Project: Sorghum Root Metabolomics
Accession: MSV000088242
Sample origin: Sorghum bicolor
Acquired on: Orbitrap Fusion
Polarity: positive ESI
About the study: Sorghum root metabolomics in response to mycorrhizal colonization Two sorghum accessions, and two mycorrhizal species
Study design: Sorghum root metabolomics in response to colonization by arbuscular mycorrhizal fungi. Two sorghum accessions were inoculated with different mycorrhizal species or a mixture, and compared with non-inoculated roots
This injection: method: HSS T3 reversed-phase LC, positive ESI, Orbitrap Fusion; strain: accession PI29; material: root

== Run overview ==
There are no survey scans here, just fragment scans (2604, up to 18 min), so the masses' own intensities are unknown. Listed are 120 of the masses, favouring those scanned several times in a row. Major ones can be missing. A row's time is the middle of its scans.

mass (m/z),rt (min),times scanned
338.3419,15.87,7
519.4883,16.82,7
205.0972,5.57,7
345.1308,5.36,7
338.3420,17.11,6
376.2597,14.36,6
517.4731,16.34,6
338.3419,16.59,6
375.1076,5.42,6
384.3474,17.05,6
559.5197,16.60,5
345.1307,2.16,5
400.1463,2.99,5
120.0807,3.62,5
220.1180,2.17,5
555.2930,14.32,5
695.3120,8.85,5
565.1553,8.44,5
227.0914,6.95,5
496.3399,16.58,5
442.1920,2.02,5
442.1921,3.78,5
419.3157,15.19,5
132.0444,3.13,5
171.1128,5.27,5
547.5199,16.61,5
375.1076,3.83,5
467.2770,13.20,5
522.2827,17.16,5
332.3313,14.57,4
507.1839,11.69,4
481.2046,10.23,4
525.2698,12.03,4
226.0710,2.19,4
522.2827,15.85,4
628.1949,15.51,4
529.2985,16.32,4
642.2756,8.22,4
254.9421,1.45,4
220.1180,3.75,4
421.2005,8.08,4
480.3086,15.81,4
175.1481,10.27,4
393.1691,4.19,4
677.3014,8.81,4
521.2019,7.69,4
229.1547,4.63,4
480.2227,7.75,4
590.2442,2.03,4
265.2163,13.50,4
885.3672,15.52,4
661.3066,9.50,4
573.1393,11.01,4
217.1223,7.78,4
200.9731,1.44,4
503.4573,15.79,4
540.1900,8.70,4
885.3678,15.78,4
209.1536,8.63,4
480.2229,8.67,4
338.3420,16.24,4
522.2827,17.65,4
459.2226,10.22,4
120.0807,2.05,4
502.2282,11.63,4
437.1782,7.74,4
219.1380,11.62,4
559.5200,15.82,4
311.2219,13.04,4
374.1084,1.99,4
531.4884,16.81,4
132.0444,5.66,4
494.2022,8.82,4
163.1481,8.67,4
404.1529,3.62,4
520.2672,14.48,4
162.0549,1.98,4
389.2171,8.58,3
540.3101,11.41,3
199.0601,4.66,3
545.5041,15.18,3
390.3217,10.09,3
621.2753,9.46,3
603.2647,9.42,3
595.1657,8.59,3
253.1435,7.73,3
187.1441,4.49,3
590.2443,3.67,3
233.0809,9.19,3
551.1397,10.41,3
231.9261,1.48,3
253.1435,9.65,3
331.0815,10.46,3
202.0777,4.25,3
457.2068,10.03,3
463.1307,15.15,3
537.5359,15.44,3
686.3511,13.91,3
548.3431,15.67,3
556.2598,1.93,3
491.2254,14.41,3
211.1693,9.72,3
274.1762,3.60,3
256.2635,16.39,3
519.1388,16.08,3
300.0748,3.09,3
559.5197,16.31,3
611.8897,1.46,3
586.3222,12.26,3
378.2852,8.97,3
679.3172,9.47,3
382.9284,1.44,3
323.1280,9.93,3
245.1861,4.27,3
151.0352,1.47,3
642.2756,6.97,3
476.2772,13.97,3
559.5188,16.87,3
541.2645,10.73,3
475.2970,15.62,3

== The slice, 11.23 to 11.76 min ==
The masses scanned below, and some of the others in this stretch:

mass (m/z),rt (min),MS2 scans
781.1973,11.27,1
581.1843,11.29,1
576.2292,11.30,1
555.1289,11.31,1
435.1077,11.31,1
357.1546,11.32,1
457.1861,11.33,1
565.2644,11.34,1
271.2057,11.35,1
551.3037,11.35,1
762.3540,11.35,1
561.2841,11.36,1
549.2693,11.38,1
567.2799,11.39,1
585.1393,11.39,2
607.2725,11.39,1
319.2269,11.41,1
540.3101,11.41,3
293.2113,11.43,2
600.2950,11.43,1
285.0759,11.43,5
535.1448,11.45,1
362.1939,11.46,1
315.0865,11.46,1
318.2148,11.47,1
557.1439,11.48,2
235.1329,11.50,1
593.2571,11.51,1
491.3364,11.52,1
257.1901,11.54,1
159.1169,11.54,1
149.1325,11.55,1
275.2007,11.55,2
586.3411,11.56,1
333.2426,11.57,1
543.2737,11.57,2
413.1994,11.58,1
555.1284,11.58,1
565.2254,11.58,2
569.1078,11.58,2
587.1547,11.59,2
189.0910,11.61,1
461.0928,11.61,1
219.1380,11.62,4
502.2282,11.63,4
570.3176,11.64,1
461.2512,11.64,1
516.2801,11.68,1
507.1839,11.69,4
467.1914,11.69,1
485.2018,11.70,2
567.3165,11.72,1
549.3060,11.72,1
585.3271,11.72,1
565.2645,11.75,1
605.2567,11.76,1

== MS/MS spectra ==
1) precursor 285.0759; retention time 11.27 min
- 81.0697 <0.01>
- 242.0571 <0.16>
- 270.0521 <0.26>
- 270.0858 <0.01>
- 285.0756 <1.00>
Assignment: Tentatively Acacetin, COc1ccc(-c2cc(=O)c3c(O)cc(O)cc3o2)cc1 or a related isomer (C16H12O5, [M+H]+).
Fragment ions: m/z 242.0571 C14H10O4+• | m/z 270.0521 C15H10O5+• | m/z 285.0756 C16H13O5+ (precursor)
Ranked candidates for C16H12O5 [M+H]+: 0.21 Acacetin, COc1ccc(-c2cc(=O)c3c(O)cc(O)cc3o2)cc1 | 0.08 Genkwanin, COc1cc(O)c2c(=O)cc(-c3ccc(O)cc3)oc2c1 | 0.71 something else

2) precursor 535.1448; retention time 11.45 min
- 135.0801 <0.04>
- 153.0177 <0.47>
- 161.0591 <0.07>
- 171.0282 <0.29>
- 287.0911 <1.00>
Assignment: The ion is C25H27O13+. Class: Flavonoids.
Fragment ions: m/z 135.0801 C9H11O+ | m/z 153.0177 C7H5O4+ | m/z 161.0591 C10H9O2+ | m/z 171.0282 C7H7O5+ | m/z 287.0911 C16H15O5+

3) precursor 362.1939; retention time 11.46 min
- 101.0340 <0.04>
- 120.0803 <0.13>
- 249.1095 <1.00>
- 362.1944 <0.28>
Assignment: Ion formula probably C18H29NNaO5+. A better scan would help confirm this.
Fragment ions: m/z 120.0803 C8H10N+ | m/z 249.1095 C12H18NaO4+ | m/z 362.1944 C18H29NNaO5+ (precursor)

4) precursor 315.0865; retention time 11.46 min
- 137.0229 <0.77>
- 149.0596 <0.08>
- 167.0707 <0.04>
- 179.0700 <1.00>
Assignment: C17H15O6+; most likely C17H14O6 as [M+H]+. No structure assigned.
Fragment ions: m/z 137.0229 C7H5O3+ | m/z 149.0596 C9H9O2+ | m/z 167.0707 C9H11O3+ | m/z 179.0700 C10H11O3+

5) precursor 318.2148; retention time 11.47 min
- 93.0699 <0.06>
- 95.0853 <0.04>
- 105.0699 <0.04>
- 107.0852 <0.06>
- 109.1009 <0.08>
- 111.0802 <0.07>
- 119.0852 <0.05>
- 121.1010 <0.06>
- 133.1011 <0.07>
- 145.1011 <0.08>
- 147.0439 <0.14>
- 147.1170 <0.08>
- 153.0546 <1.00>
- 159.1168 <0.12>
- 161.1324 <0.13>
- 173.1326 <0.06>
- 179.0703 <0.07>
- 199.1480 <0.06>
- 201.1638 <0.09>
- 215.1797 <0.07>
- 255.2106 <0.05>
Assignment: By mass alone: 161.1324 C12H17+, 133.1011 C10H13+, 121.1010 C9H13+, 119.0852 C9H11+, 111.0802 C7H11O+, 109.1009 C8H13+, 107.0852 C8H11+, 93.0699 C7H9+.

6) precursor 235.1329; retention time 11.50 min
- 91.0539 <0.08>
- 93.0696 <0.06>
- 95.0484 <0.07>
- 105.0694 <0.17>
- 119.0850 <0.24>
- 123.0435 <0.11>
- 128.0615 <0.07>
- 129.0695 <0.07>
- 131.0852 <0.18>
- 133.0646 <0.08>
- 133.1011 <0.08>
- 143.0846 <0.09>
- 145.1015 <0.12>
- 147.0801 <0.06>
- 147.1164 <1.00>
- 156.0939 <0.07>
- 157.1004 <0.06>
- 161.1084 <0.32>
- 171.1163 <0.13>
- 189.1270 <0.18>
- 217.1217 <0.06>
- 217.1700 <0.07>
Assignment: C14H19O3+; most likely C14H18O3 as [M+H]+. No structure assigned.
Fragment ions: m/z 91.0539 C7H7+ | m/z 93.0696 C7H9+ | m/z 95.0484 C6H7O+ | m/z 105.0694 C8H9+ | m/z 119.0850 C9H11+ | m/z 123.0435 C7H7O2+ | m/z 129.0695 C10H9+ | m/z 131.0852 C10H11+ | m/z 133.0646 C9H9O+ | m/z 133.1011 C10H13+ | m/z 143.0846 C11H11+ (loss of C3H8O3) | m/z 145.1015 C11H13+ (loss of C3H6O3) | m/z 147.0801 C10H11O+ (loss of C4H8O2) | m/z 147.1164 C11H15+ (loss of C3H4O3) | m/z 157.1004 C12H13+ (loss of C2H6O3) | m/z 171.1163 C13H15+ (loss of CH2O2 + H2O) | m/z 189.1270 C13H17O+ (loss of CH2O2) | m/z 217.1217 C14H17O2+ (loss of H2O)
Ranked candidates for C14H18O3 [M+H]+: 0.09 CC1=C2CC3CC(=O)OC3CC(C)C2CC1=O | 0.05 CC(C)C1=CCC2C(=O)OC3CC(=O)CCC132 | 0.04 CC1=C2C3OC(=O)CC3CCC2(C)C(=O)CC1 | 0.04 CC1CCC2C3(C)C(=O)OC4CC(=O)C12CC43 | 0.04 C=C1C(=O)OC2CC(C)C3CCC(=O)C3CC12 | 0.74 something else

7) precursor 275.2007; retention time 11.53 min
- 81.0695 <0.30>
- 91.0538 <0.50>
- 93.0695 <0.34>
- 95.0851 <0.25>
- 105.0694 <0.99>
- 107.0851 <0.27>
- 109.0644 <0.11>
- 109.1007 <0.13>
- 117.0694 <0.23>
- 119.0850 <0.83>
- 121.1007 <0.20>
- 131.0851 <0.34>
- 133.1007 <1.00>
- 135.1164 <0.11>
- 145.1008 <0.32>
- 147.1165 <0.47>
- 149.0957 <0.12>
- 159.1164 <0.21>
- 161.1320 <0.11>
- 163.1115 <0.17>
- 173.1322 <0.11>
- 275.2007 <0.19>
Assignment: The ion is C18H27O2+. Class: Fatty Acyls.
Fragment ions: m/z 81.0695 C6H9+ | m/z 91.0538 C7H7+ | m/z 93.0695 C7H9+ | m/z 95.0851 C7H11+ | m/z 105.0694 C8H9+ | m/z 107.0851 C8H11+ | m/z 109.0644 C7H9O+ | m/z 109.1007 C8H13+ | m/z 117.0694 C9H9+ | m/z 119.0850 C9H11+ | m/z 121.1007 C9H13+ | m/z 131.0851 C10H11+ | m/z 133.1007 C10H13+ | m/z 135.1164 C10H15+ | m/z 145.1008 C11H13+ | m/z 147.1165 C11H15+ | m/z 149.0957 C10H13O+ | m/z 159.1164 C12H15+ | m/z 161.1320 C12H17+ | m/z 163.1115 C11H15O+ | m/z 173.1322 C13H17+ | m/z 275.2007 C18H27O2+ (precursor)

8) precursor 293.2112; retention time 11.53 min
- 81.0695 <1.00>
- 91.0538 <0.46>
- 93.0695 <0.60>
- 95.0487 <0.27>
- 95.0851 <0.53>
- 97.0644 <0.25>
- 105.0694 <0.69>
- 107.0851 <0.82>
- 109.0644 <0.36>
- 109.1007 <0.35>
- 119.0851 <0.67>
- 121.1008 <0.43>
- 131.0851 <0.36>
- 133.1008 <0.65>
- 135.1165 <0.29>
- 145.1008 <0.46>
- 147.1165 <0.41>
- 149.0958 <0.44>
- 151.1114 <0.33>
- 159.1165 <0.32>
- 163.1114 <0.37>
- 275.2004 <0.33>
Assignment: The ion is C18H29O3+. Class: Fatty Acyls.
Fragment ions: m/z 81.0695 C6H9+ | m/z 91.0538 C7H7+ | m/z 93.0695 C7H9+ | m/z 95.0487 C6H7O+ | m/z 95.0851 C7H11+ | m/z 97.0644 C6H9O+ | m/z 105.0694 C8H9+ | m/z 107.0851 C8H11+ | m/z 109.0644 C7H9O+ | m/z 109.1007 C8H13+ | m/z 119.0851 C9H11+ | m/z 121.1008 C9H13+ | m/z 131.0851 C10H11+ | m/z 133.1008 C10H13+ | m/z 135.1165 C10H15+ | m/z 145.1008 C11H13+ | m/z 147.1165 C11H15+ | m/z 149.0958 C10H13O+ | m/z 151.1114 C10H15O+ | m/z 159.1165 C12H15+ | m/z 163.1114 C11H15O+ | m/z 275.2004 C18H27O2+ (loss of H2O)

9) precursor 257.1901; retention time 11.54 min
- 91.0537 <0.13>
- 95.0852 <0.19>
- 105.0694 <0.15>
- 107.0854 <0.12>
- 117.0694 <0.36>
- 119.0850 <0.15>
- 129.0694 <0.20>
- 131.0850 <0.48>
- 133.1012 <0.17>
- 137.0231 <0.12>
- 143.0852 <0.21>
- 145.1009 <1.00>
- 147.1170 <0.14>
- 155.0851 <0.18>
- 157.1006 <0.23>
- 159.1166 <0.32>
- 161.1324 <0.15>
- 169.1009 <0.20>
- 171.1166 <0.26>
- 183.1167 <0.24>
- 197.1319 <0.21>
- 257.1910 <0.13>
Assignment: The ion is C18H25O+.
Fragment ions: m/z 91.0537 C7H7+ | m/z 95.0852 C7H11+ | m/z 105.0694 C8H9+ | m/z 107.0854 C8H11+ | m/z 117.0694 C9H9+ | m/z 119.0850 C9H11+ | m/z 129.0694 C10H9+ | m/z 131.0850 C10H11+ | m/z 133.1012 C10H13+ | m/z 143.0852 C11H11+ | m/z 145.1009 C11H13+ | m/z 147.1170 C11H15+ | m/z 155.0851 C12H11+ | m/z 157.1006 C12H13+ | m/z 159.1166 C12H15+ (loss of C6H10O) | m/z 161.1324 C12H17+ (loss of C6H8O) | m/z 169.1009 C13H13+ (loss of C5H12O) | m/z 171.1166 C13H15+ (loss of C5H10O) | m/z 183.1167 C14H15+ (loss of C4H10O) | m/z 197.1319 C15H17+ (loss of C3H8O) | m/z 257.1910 C18H25O+ (precursor)

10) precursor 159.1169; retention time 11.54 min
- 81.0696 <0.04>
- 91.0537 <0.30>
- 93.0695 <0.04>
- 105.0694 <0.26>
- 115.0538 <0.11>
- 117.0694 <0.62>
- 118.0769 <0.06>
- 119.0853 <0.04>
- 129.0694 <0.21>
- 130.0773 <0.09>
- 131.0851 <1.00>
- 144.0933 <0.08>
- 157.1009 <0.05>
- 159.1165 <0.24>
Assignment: The ion is C12H15+.
Fragment ions: m/z 81.0696 C6H9+ (loss of C6H6) | m/z 91.0537 C7H7+ (loss of C5H8) | m/z 93.0695 C7H9+ (loss of C5H6) | m/z 105.0694 C8H9+ (loss of C4H6) | m/z 115.0538 C9H7+ (loss of C3H8) | m/z 117.0694 C9H9+ (loss of C3H6) | m/z 119.0853 C9H11+ (loss of C3H4) | m/z 129.0694 C10H9+ (loss of C2H6) | m/z 131.0851 C10H11+ (loss of C2H4) | m/z 159.1165 C12H15+ (precursor)

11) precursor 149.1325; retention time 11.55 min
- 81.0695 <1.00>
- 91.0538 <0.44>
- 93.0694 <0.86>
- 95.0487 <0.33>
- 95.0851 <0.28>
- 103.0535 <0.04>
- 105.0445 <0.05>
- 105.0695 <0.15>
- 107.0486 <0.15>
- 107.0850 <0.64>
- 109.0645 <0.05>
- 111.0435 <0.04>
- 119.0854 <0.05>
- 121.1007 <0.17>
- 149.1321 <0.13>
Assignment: The ion is C11H17+.
Fragment ions: m/z 81.0695 C6H9+ (loss of C5H8) | m/z 91.0538 C7H7+ (loss of C4H10) | m/z 93.0694 C7H9+ (loss of C4H8) | m/z 95.0851 C7H11+ (loss of C4H6) | m/z 105.0695 C8H9+ (loss of C3H8) | m/z 107.0850 C8H11+ (loss of C3H6) | m/z 119.0854 C9H11+ (loss of C2H6) | m/z 121.1007 C9H13+ (loss of C2H4) | m/z 149.1321 C11H17+ (precursor)

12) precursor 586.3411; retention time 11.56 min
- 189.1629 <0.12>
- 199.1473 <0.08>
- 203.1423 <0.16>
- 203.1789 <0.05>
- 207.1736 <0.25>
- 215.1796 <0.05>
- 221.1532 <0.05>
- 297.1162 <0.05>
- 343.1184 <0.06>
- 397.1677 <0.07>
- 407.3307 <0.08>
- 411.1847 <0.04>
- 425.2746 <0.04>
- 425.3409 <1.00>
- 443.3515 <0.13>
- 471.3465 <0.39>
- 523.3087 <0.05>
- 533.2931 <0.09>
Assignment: C30H52NO8S+; most likely C30H48O8S as [M+NH4]+. No structure assigned. Class: Prenol lipids.
Fragment ions: m/z 189.1629 C14H21+ | m/z 199.1473 C15H19+ | m/z 203.1423 C14H19O+ | m/z 203.1789 C15H23+ | m/z 207.1736 C14H23O+ | m/z 215.1796 C16H23+ | m/z 221.1532 C14H21O2+ | m/z 397.1677 C20H29O6S+ | m/z 425.3409 C29H45O2+ | m/z 443.3515 C29H47O3+

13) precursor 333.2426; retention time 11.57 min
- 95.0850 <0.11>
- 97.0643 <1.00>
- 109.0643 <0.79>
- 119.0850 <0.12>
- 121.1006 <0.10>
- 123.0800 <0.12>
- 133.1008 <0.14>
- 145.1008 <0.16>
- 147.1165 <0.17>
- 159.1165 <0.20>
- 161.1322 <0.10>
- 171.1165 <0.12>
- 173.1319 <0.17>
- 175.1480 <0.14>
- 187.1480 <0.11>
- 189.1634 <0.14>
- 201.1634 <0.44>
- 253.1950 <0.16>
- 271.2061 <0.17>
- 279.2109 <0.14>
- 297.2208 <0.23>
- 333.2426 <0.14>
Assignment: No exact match. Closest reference: Testosterone, CC12CCC(=O)C=C1CCC1C2CCC2(C)C(O)CCC12 ([M+H]+ 289.2162), shifted by +44.0262 (+C2H4O). Likely C21H32O3, observed as [M+H]+. The formula is firmer than the structure.
Fragment ions: m/z 95.0850 C7H11+ | m/z 97.0643 C6H9O+ | m/z 109.0643 C7H9O+ | m/z 119.0850 C9H11+ | m/z 121.1006 C9H13+ | m/z 123.0800 C8H11O+ | m/z 133.1008 C10H13+ | m/z 145.1008 C11H13+ | m/z 147.1165 C11H15+ | m/z 159.1165 C12H15+ | m/z 161.1322 C12H17+ | m/z 171.1165 C13H15+ | m/z 173.1319 C13H17+ | m/z 175.1480 C13H19+ | m/z 187.1480 C14H19+ | m/z 189.1634 C14H21+ | m/z 201.1634 C15H21+ | m/z 253.1950 C19H25+ | m/z 297.2208 C21H29O+ (loss of 2 H2O) | m/z 333.2426 C21H33O3+ (precursor)

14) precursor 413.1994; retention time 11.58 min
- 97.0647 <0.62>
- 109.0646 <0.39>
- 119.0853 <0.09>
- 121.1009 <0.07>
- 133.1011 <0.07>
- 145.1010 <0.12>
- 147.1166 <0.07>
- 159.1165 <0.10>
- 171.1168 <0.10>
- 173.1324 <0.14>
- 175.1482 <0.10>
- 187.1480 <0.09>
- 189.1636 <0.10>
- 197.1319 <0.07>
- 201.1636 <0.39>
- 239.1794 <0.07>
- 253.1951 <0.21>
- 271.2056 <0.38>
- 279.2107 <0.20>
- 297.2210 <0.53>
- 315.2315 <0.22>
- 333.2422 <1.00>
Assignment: C21H33O6S+; most likely C21H32O6S as [M+H]+. No structure assigned. Class: Steroids and steroid derivatives.
Fragment ions: m/z 97.0647 C6H9O+ | m/z 109.0646 C7H9O+ | m/z 119.0853 C9H11+ | m/z 121.1009 C9H13+ | m/z 133.1011 C10H13+ | m/z 145.1010 C11H13+ | m/z 147.1166 C11H15+ | m/z 159.1165 C12H15+ | m/z 171.1168 C13H15+ | m/z 173.1324 C13H17+ | m/z 175.1482 C13H19+ | m/z 187.1480 C14H19+ | m/z 189.1636 C14H21+ | m/z 197.1319 C15H17+ | m/z 201.1636 C15H21+ | m/z 239.1794 C18H23+ | m/z 253.1951 C19H25+ | m/z 271.2056 C19H27O+ | m/z 315.2315 C21H31O2+ (loss of H2O4S) | m/z 333.2422 C21H33O3+ (loss of SO3)

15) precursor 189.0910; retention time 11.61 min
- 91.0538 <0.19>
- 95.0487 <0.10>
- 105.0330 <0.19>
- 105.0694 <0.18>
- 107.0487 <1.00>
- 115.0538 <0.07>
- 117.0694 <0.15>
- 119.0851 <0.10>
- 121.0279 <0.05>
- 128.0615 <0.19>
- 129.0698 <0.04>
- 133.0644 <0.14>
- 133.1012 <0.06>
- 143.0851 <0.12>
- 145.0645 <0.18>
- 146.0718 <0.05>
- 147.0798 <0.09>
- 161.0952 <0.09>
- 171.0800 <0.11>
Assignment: The ion is C12H13O2+.
Fragment ions: m/z 91.0538 C7H7+ (loss of C5H6O2) | m/z 95.0487 C6H7O+ (loss of C6H6O) | m/z 105.0330 C7H5O+ (loss of C5H8O) | m/z 105.0694 C8H9+ (loss of C4H4O2) | m/z 107.0487 C7H7O+ (loss of C5H6O) | m/z 115.0538 C9H7+ (loss of C3H6O2) | m/z 117.0694 C9H9+ (loss of C3H4O2) | m/z 119.0851 C9H11+ (loss of C3H2O2) | m/z 121.0279 C7H5O2+ (loss of C5H8) | m/z 128.0615 C10H8+• | m/z 129.0698 C10H9+ (loss of C2H4O2) | m/z 133.0644 C9H9O+ (loss of C3H4O) | m/z 133.1012 C10H13+ (loss of C2O2) | m/z 143.0851 C11H11+ (loss of CH2O2) | m/z 145.0645 C10H9O+ (loss of C2H4O) | m/z 147.0798 C10H11O+ (loss of C2H2O) | m/z 161.0952 C11H13O+ (loss of CO) | m/z 171.0800 C12H11O+ (loss of H2O)

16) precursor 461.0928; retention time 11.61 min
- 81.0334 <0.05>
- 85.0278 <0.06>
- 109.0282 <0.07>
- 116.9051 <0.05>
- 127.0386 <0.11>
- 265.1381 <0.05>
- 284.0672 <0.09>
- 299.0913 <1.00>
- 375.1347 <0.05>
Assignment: By mass alone: 127.0386 C6H7O3+, 109.0282 C6H5O2+, 85.0278 C4H5O2+.

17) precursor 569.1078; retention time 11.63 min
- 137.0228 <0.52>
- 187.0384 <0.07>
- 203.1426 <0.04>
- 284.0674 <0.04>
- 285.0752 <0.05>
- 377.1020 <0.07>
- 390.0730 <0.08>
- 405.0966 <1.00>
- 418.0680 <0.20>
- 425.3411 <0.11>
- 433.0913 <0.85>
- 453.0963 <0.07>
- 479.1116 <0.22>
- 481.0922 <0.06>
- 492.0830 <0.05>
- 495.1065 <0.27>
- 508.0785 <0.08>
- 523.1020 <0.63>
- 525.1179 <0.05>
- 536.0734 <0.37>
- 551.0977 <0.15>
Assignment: C31H21O11+; most likely C31H20O11 as [M+H]+. No structure assigned.
Fragment ions: m/z 137.0228 C7H5O3+ | m/z 187.0384 C11H7O3+ | m/z 285.0752 C16H13O5+ | m/z 405.0966 C23H17O7+ | m/z 418.0680 C23H14O8+• | m/z 433.0913 C24H17O8+ | m/z 453.0963 C27H17O7+ | m/z 479.1116 C29H19O7+ (loss of C2H2O4) | m/z 495.1065 C29H19O8+ (loss of C2H2O3) | m/z 523.1020 C30H19O9+ (loss of CH2O2) | m/z 536.0734 C30H16O10+•

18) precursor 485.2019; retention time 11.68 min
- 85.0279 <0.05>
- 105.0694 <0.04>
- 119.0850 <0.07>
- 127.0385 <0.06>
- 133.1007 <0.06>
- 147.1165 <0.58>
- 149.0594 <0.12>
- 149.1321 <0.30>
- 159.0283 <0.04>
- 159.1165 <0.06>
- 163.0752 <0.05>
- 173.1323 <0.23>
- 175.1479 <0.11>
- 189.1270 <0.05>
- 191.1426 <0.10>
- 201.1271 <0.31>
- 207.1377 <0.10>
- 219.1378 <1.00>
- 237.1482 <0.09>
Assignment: The ion is C23H33O11+.
Fragment ions: m/z 85.0279 C4H5O2+ | m/z 105.0694 C8H9+ | m/z 119.0850 C9H11+ | m/z 127.0385 C6H7O3+ | m/z 133.1007 C10H13+ | m/z 147.1165 C11H15+ | m/z 149.0594 C9H9O2+ | m/z 149.1321 C11H17+ | m/z 159.0283 C6H7O5+ | m/z 159.1165 C12H15+ | m/z 163.0752 C10H11O2+ | m/z 173.1323 C13H17+ | m/z 175.1479 C13H19+ | m/z 189.1270 C13H17O+ | m/z 191.1426 C13H19O+ | m/z 201.1271 C14H17O+ | m/z 207.1377 C13H19O2+ | m/z 219.1378 C14H19O2+ | m/z 237.1482 C14H21O3+

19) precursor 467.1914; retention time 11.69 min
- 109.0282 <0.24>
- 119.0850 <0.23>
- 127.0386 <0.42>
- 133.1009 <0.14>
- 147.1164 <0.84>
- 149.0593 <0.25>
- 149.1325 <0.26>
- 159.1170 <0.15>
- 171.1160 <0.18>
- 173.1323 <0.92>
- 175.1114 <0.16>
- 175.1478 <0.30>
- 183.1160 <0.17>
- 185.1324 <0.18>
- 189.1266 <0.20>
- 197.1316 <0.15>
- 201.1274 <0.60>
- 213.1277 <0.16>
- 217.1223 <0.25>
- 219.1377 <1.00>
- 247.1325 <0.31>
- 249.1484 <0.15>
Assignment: The ion is C23H31O10+.
Fragment ions: m/z 109.0282 C6H5O2+ | m/z 119.0850 C9H11+ | m/z 127.0386 C6H7O3+ | m/z 133.1009 C10H13+ | m/z 147.1164 C11H15+ | m/z 149.0593 C9H9O2+ | m/z 149.1325 C11H17+ | m/z 159.1170 C12H15+ | m/z 171.1160 C13H15+ | m/z 173.1323 C13H17+ | m/z 175.1114 C12H15O+ | m/z 175.1478 C13H19+ | m/z 183.1160 C14H15+ | m/z 185.1324 C14H17+ | m/z 189.1266 C13H17O+ | m/z 197.1316 C15H17+ | m/z 201.1274 C14H17O+ | m/z 217.1223 C14H17O2+ | m/z 219.1377 C14H19O2+ | m/z 247.1325 C15H19O3+ | m/z 249.1484 C15H21O3+

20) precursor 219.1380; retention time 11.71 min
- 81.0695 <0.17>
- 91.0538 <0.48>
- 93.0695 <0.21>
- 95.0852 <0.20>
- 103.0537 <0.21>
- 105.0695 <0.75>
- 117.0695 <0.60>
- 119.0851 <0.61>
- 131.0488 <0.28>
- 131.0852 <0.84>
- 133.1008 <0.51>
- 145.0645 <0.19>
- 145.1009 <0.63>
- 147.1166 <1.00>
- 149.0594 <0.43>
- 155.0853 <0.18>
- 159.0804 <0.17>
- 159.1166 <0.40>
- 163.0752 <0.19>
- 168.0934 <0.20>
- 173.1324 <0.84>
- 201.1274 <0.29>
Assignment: The ion is C14H19O2+.
Fragment ions: m/z 81.0695 C6H9+ | m/z 91.0538 C7H7+ | m/z 93.0695 C7H9+ | m/z 95.0852 C7H11+ | m/z 103.0537 C8H7+ | m/z 105.0695 C8H9+ | m/z 117.0695 C9H9+ | m/z 119.0851 C9H11+ | m/z 131.0488 C9H7O+ (loss of C5H12O) | m/z 131.0852 C10H11+ (loss of C4H8O2) | m/z 133.1008 C10H13+ (loss of C4H6O2) | m/z 145.0645 C10H9O+ (loss of C4H10O) | m/z 145.1009 C11H13+ (loss of C3H6O2) | m/z 147.1166 C11H15+ (loss of C3H4O2) | m/z 149.0594 C9H9O2+ (loss of C5H10) | m/z 155.0853 C12H11+ | m/z 159.0804 C11H11O+ (loss of C3H8O) | m/z 159.1166 C12H15+ (loss of C2H4O2) | m/z 163.0752 C10H11O2+ (loss of C4H8) | m/z 168.0934 C13H12+• | m/z 173.1324 C13H17+ (loss of CH2O2) | m/z 201.1274 C14H17O+ (loss of H2O)

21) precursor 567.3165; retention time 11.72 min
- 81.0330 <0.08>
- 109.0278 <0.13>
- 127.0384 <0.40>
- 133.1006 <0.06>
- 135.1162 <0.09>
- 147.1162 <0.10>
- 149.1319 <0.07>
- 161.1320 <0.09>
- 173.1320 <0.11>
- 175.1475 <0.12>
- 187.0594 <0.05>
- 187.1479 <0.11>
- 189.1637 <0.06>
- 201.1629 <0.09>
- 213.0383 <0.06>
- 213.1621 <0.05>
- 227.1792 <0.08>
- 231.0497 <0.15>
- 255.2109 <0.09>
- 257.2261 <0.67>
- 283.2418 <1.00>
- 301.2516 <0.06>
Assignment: The ion is C30H47O10+. Class: Steroids and steroid derivatives.
Fragment ions: m/z 81.0330 C5H5O+ | m/z 109.0278 C6H5O2+ | m/z 127.0384 C6H7O3+ | m/z 133.1006 C10H13+ | m/z 135.1162 C10H15+ | m/z 147.1162 C11H15+ | m/z 149.1319 C11H17+ | m/z 161.1320 C12H17+ | m/z 173.1320 C13H17+ | m/z 175.1475 C13H19+ | m/z 187.0594 C8H11O5+ | m/z 187.1479 C14H19+ | m/z 189.1637 C14H21+ | m/z 201.1629 C15H21+ | m/z 213.0383 C9H9O6+ | m/z 213.1621 C16H21+ | m/z 227.1792 C17H23+ | m/z 231.0497 C9H11O7+ | m/z 257.2261 C19H29+ | m/z 283.2418 C21H31+ | m/z 301.2516 C21H33O+

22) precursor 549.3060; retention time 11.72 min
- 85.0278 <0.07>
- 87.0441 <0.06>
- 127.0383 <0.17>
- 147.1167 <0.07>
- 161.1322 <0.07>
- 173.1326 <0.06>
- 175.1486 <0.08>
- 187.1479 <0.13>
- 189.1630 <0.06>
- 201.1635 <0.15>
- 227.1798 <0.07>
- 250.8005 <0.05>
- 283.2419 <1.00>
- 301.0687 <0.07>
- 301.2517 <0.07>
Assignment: Ion formula probably C30H45O9+. Class: Steroids and steroid derivatives.
Fragment ions: m/z 85.0278 C4H5O2+ | m/z 87.0441 C4H7O2+ | m/z 127.0383 C6H7O3+ | m/z 147.1167 C11H15+ | m/z 161.1322 C12H17+ | m/z 173.1326 C13H17+ | m/z 187.1479 C14H19+ | m/z 189.1630 C14H21+ | m/z 201.1635 C15H21+ | m/z 283.2419 C21H31+ | m/z 301.0687 C16H13O6+ | m/z 301.2517 C21H33O+

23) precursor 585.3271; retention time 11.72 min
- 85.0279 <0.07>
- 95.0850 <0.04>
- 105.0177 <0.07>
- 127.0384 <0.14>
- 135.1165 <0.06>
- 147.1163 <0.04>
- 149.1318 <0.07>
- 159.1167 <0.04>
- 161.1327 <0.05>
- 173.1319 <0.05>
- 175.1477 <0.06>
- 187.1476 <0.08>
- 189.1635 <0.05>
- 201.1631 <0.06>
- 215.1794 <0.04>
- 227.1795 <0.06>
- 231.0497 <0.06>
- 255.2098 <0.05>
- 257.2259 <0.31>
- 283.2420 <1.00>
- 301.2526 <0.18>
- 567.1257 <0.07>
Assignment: C30H49O11+; most likely C30H48O11 as [M+H]+. No structure assigned. Class: Steroids and steroid derivatives.
Fragment ions: m/z 85.0279 C4H5O2+ | m/z 95.0850 C7H11+ | m/z 105.0177 C3H5O4+ | m/z 127.0384 C6H7O3+ | m/z 135.1165 C10H15+ | m/z 147.1163 C11H15+ | m/z 149.1318 C11H17+ | m/z 159.1167 C12H15+ | m/z 161.1327 C12H17+ | m/z 173.1319 C13H17+ | m/z 175.1477 C13H19+ | m/z 187.1476 C14H19+ | m/z 189.1635 C14H21+ | m/z 201.1631 C15H21+ | m/z 215.1794 C16H23+ | m/z 227.1795 C17H23+ | m/z 231.0497 C9H11O7+ | m/z 255.2098 C19H27+ | m/z 257.2259 C19H29+ | m/z 283.2420 C21H31+

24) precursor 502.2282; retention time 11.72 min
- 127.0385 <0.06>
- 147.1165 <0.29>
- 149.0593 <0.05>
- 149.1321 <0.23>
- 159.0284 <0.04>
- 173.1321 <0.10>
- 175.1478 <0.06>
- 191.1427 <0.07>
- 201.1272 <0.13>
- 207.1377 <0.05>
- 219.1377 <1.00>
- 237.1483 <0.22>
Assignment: C23H36NO11+; most likely C23H32O11 as [M+NH4]+. No structure assigned.
Fragment ions: m/z 127.0385 C6H7O3+ | m/z 147.1165 C11H15+ | m/z 149.0593 C9H9O2+ | m/z 149.1321 C11H17+ | m/z 159.0284 C6H7O5+ | m/z 173.1321 C13H17+ | m/z 175.1478 C13H19+ | m/z 191.1427 C13H19O+ | m/z 201.1272 C14H17O+ | m/z 207.1377 C13H19O2+ | m/z 219.1377 C14H19O2+ | m/z 237.1483 C14H21O3+

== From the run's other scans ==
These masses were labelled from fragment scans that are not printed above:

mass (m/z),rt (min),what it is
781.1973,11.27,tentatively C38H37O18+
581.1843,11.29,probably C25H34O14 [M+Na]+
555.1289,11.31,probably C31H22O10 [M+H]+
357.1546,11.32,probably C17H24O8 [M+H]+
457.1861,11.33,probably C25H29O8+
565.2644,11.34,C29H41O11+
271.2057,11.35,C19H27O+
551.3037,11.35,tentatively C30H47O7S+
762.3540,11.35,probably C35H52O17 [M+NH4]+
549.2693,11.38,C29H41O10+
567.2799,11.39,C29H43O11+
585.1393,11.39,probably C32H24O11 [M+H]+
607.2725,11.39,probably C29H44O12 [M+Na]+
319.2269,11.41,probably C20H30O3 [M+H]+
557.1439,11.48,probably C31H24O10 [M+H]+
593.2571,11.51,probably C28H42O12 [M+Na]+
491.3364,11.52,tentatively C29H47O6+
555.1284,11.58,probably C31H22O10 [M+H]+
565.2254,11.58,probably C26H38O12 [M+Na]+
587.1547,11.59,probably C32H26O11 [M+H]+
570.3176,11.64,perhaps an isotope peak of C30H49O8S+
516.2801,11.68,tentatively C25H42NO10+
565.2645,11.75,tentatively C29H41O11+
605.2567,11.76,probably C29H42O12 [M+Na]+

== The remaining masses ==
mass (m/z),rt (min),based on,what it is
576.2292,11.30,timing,probably [M+NH4]+ of the molecule that gives 581.1843 (C25H34O14)
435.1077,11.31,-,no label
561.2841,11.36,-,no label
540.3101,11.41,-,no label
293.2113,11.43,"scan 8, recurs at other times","C18H29O3+ (perhaps background, or a peak's tail)"
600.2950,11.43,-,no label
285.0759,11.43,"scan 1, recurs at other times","tentatively Acacetin or an isomer, C16H12O5 [M+H]+ (perhaps background, or a peak's tail)"
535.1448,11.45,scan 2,C25H27O13+
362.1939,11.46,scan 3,tentatively C18H29NNaO5+
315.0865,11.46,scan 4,probably C17H14O6 [M+H]+
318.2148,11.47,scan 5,no label
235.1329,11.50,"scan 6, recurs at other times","probably C14H18O3 [M+H]+ (perhaps background, or a peak's tail)"
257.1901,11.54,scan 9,C18H25O+
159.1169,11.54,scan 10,C12H15+
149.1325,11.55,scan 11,C11H17+
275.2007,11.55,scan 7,C18H27O2+
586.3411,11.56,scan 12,probably C30H48O8S [M+NH4]+
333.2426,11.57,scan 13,probably C21H32O3 [M+H]+
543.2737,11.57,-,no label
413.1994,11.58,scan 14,probably C21H32O6S [M+H]+
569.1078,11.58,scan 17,probably C31H20O11 [M+H]+
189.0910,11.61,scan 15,C12H13O2+
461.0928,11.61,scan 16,no label
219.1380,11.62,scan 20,C14H19O2+
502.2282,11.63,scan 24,probably C23H32O11 [M+NH4]+
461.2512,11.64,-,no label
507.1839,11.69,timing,probably [M+Na]+ of the molecule that gives 502.2282 (C23H32O11)
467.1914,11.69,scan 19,C23H31O10+
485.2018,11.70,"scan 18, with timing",probably [M+H]+ of the molecule that gives 502.2282 (C23H32O11)
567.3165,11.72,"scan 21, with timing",probably [M+H-H2O]+ of the molecule that gives 585.3271 (C30H48O11)
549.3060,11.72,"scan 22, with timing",probably [M+H-2H2O]+ of the molecule that gives 585.3271 (C30H48O11)
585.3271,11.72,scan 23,probably C30H48O11 [M+H]+

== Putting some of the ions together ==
- At 11.29 min, 2 masses probably come from one molecule, C25H34O14: 581.1843 [M+Na]+ and 576.2292 [M+NH4]+.
- At 11.63 min, 3 masses probably come from one molecule, C23H32O11: 502.2282 [M+NH4]+, 485.2018 [M+H]+ and 507.1839 [M+Na]+.
- At 11.72 min, 3 masses probably come from one molecule, C30H48O11: 585.3271 [M+H]+, 567.3165 [M+H-H2O]+ and 549.3060 [M+H-2H2O]+.